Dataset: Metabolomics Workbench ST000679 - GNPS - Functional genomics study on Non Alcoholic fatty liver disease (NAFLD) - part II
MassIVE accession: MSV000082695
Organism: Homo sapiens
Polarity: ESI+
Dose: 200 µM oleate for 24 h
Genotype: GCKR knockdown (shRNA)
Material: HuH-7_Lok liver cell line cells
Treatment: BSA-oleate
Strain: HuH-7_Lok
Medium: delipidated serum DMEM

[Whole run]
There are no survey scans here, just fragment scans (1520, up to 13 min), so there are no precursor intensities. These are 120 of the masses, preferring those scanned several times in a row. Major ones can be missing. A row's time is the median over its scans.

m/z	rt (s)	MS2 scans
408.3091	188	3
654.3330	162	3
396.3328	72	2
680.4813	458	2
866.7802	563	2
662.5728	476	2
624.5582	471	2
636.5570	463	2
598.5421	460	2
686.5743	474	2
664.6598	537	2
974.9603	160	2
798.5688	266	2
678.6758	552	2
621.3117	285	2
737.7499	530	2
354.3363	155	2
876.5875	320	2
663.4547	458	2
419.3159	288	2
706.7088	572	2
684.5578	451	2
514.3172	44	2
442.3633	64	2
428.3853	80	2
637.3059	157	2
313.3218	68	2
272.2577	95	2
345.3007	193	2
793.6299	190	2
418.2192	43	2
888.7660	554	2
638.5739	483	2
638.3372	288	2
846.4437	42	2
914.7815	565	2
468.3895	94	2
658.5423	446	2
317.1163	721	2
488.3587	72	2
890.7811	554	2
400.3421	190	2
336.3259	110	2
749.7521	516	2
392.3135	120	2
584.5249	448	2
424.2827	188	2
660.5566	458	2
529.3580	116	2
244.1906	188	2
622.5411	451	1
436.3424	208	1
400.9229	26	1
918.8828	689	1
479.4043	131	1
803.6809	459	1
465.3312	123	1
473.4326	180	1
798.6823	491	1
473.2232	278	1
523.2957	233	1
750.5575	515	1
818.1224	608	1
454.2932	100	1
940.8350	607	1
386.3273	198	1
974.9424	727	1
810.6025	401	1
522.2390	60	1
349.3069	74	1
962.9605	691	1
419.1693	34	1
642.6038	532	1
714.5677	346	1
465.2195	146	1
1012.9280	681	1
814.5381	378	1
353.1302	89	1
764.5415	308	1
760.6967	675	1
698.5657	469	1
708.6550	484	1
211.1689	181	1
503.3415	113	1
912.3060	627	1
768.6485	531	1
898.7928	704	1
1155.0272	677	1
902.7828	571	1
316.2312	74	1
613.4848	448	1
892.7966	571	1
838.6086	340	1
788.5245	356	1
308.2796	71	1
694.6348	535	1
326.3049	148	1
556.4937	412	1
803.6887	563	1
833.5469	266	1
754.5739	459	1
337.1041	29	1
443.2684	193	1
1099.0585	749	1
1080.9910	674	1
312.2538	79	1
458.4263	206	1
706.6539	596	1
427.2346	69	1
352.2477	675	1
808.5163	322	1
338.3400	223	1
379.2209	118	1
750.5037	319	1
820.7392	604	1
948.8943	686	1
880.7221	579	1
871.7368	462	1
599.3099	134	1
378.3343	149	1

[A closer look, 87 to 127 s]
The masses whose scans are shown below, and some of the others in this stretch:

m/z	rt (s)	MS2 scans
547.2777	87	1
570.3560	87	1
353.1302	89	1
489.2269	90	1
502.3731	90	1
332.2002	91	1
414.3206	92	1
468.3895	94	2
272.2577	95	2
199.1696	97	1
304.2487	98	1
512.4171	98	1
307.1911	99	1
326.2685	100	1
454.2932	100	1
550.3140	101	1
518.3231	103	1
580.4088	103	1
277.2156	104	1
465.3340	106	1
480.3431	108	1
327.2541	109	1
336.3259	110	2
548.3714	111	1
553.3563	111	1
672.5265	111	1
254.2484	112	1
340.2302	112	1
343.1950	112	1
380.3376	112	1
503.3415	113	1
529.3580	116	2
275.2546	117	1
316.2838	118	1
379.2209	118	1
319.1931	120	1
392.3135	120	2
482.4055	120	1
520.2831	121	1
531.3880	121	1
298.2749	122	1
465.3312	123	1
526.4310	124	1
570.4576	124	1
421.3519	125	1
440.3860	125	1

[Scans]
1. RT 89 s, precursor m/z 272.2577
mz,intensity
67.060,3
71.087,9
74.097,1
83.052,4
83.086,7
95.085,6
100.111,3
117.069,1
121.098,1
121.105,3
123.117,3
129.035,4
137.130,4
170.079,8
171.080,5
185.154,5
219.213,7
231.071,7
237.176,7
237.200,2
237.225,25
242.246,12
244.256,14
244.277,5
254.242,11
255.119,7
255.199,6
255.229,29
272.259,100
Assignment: Best ion formula, uncertain: C16H34NO2+.

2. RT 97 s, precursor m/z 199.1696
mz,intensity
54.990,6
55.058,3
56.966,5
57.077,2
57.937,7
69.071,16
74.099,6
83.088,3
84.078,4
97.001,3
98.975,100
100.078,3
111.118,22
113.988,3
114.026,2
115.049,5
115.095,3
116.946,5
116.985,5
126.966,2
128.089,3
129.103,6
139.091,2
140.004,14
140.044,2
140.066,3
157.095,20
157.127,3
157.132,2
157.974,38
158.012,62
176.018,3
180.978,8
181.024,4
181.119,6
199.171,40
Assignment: Best ion formula, uncertain: C12H23O2+. The call may need more than this one scan. Much of the strong signal is not assigned to this ion.

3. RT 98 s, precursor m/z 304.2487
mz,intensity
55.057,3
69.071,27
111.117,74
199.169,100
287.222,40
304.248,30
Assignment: The ion is C16H34NO4+. Confidence 1.00. Class: Carboxylic acids and derivatives.
Fragment ions: 111.117 C8H15+ | 199.169 C12H23O2+ | 287.222 C16H31O4+ | 304.248 precursor

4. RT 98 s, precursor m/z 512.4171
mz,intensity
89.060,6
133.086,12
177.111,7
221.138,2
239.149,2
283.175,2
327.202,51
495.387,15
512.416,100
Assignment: Ion C26H58NO8+, likely [M+NH4]+ of C26H54O8; structure open. Confidence 0.97. Class: Organooxygen compounds.
Chance of each structure for C26H54O8 [M+NH4]+: Dodecylheptaglycol, CCCCCCCCCCCCOCCOCCOCCOCCOCCOCCOCCO (0.18) | CCCCCCCCCCC(C)OCCOCCOCCOCCOCCOCCOCCO (in silico) (0.07) | CCCCCCCC(CCCC)OCCOCCOCCOCCOCCOCCOCCO (0.06) | other (0.69)
Fragment ions: 89.060 C4H9O2+ | 133.086 C6H13O3+ | 327.202 C14H31O8+ | 495.387 C26H55O8+ | 512.416 precursor

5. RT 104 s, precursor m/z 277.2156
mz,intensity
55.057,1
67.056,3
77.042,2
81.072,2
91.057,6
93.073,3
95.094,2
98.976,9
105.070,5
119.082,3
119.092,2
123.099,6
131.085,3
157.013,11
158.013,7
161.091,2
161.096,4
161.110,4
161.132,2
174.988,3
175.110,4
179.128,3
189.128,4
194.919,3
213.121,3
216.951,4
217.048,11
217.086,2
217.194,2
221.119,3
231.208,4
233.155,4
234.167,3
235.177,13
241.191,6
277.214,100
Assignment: Mass differences fit C2H4O2 to 217.194. Low-mass fragments fit 161.132 C12H17+, 131.085 C10H11+, 105.070 C8H9+. No formula scored well. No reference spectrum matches.

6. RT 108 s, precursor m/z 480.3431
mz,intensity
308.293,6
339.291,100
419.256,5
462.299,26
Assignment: Best ion formula, uncertain: C24H51NO6P+. Confidence 0.57.
Fragment ions: 308.293 C20H38NO+ | 339.291 C21H39O3+

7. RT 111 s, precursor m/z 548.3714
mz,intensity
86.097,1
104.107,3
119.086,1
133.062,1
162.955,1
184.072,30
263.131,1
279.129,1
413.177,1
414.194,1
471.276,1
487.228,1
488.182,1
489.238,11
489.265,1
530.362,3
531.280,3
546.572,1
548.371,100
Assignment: LPC 20:2, C28H54NO7P, [M+H]+; lysophosphatidylcholine by its class-specific fragments.
Fragment ions: 104.107 C5H14NO+ | 119.086 C9H11+ | 530.362 C28H53NO6P+ | 548.371 precursor

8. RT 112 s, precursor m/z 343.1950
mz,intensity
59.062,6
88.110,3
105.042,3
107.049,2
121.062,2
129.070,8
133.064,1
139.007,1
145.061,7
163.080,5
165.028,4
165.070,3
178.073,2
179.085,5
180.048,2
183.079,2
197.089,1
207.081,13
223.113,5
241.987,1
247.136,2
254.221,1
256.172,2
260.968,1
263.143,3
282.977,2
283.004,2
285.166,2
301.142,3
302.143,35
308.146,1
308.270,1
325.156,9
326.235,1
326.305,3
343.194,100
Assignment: Low-mass fragments fit 145.061 C5H9N2O3+, 129.070 C10H9+, 107.049 C7H7O+. No formula scored well. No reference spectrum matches.

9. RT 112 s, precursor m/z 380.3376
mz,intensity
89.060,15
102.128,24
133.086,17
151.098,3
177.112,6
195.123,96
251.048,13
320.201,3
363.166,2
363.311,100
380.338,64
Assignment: The ion is C20H46NO5+. Confidence 0.99. Class: Organooxygen compounds.
Fragment ions: 195.123 C8H19O5+ | 363.311 C20H43O5+ | 380.338 precursor

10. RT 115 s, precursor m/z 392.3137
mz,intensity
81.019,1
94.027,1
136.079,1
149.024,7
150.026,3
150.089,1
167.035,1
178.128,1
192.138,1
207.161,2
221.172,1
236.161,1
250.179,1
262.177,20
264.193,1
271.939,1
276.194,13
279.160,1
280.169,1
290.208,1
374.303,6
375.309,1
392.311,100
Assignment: Mass differences fit H2O to 374.303. Formula candidates: C22H43NNaO3+, score 0.10. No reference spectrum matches.

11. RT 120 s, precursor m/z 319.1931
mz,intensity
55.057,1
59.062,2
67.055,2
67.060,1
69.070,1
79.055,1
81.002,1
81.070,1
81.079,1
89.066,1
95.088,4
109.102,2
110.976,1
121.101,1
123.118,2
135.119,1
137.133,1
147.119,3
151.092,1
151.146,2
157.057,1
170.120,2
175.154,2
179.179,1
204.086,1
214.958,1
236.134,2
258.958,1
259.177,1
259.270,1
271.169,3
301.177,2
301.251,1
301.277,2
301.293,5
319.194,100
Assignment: Low-mass fragments fit 137.133 C10H17+, 121.101 C9H13+, 109.102 C8H13+, 81.070 C6H9+, 69.070 C5H9+, 67.055 C5H7+. No formula scored well. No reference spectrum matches.

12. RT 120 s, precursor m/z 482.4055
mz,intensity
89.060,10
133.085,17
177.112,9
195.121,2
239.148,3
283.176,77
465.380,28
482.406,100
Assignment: Ion C25H56NO7+, likely [M+NH4]+ of C25H52O7; structure open. Confidence 0.94. Class: Organooxygen compounds.
Chance of each structure for C25H52O7 [M+NH4]+: CCCCCCCCCCCCCOCCOCCOCCOCCOCCOCCO (0.22) | CCCCCCCCCCCC(C)OCCOCCOCCOCCOCCOCCO (in silico) (0.10) | other (0.68)
Fragment ions: 283.176 C12H27O7+ | 465.380 C25H53O7+ | 482.406 precursor

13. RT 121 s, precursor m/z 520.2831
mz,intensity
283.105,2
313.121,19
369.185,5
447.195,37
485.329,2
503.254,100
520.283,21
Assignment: Mass differences fit NH3 to 503.254. Formula candidates: C28H43NO6P+, score 0.35. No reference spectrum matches.

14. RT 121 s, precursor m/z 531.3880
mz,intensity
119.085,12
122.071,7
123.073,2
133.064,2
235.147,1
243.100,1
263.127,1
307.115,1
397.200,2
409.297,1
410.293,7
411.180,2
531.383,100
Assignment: Low-mass fragments fit 122.071 C6H8N3+, 119.085 C9H11+. No formula scored well. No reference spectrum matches.

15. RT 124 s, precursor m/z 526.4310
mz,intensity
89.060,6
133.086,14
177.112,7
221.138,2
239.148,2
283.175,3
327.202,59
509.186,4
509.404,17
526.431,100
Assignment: Ion C27H60NO8+, likely [M+NH4]+ of C27H56O8; structure open. Confidence 0.92. Class: Organooxygen compounds.
Fragment ions: 283.175 C12H27O7+ | 327.202 C14H31O8+ | 509.404 C27H57O8+ | 526.431 precursor

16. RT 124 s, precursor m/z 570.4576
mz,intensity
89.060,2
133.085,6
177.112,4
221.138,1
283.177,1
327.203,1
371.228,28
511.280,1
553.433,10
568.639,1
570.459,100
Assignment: Ion C29H64NO9+, likely [M+NH4]+ of C29H60O9; structure open. Confidence 0.96. Class: Organooxygen compounds.
Chance of each structure for C29H60O9 [M+NH4]+: CCCCCCCCCCCC(C)OCCOCCOCCOCCOCCOCCOCCOCCO (0.23) | CCCCCCCCCCCCCOCCOCCOCCOCCOCCOCCOCCOCCO (0.06) | CCCCCCC(CCCCCC)OCCOCCOCCOCCOCCOCCOCCOCCO (in silico) (0.03) | other (0.68)
Fragment ions: 89.060 C4H9O2+ | 133.085 C6H13O3+ | 177.112 C8H17O4+ | 221.138 C10H21O5+ | 327.203 C14H31O8+ | 371.228 C16H35O9+ | 553.433 C29H61O9+ | 570.459 precursor

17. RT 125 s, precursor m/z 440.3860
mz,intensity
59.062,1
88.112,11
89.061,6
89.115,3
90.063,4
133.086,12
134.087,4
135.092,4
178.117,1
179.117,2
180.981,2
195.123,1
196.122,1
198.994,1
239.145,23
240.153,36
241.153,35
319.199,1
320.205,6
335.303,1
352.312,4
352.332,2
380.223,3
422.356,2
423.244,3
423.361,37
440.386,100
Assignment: Low-mass fragments fit 135.092 C8H11N2+, 88.112 C5H14N+. No formula scored well. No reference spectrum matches.

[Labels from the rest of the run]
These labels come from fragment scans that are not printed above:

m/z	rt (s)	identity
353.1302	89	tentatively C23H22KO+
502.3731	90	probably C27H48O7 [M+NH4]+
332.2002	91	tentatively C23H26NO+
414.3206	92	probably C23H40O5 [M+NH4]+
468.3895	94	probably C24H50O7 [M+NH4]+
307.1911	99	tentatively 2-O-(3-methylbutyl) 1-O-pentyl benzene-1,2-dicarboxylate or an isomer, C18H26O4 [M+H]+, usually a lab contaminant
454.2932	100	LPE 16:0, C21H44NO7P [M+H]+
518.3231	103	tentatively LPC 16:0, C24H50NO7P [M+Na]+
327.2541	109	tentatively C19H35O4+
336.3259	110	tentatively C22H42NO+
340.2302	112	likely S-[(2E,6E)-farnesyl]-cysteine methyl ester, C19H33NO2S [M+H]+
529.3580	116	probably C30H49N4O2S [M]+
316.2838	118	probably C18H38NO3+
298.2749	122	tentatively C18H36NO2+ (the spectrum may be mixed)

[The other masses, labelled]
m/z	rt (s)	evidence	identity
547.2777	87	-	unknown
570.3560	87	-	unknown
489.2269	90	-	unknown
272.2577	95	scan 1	tentatively C16H34NO2+
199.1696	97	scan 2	tentatively C12H23O2+ (the spectrum may be mixed)
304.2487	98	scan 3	C16H34NO4+
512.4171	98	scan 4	probably C26H54O8 [M+NH4]+
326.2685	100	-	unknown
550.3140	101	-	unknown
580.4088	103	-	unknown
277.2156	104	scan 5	unknown
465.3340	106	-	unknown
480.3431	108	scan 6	tentatively C24H51NO6P+
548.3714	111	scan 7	LPC 20:2, C28H54NO7P [M+H]+
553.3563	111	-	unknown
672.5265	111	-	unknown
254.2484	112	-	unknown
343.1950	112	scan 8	unknown
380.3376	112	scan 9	C20H46NO5+
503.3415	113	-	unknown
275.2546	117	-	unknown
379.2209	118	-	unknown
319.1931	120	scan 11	unknown
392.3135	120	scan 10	unknown
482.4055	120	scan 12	probably C25H52O7 [M+NH4]+
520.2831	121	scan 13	unknown
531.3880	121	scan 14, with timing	probably [M+Na]+ of the molecule that gives 526.4310 (C27H56O8)
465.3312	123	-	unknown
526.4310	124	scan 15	probably C27H56O8 [M+NH4]+
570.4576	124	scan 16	probably C29H60O9 [M+NH4]+
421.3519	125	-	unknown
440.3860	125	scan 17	unknown

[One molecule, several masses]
- At 124 s, 2 masses probably come from one molecule, C27H56O8: 526.4310 [M+NH4]+ and 531.3880 [M+Na]+.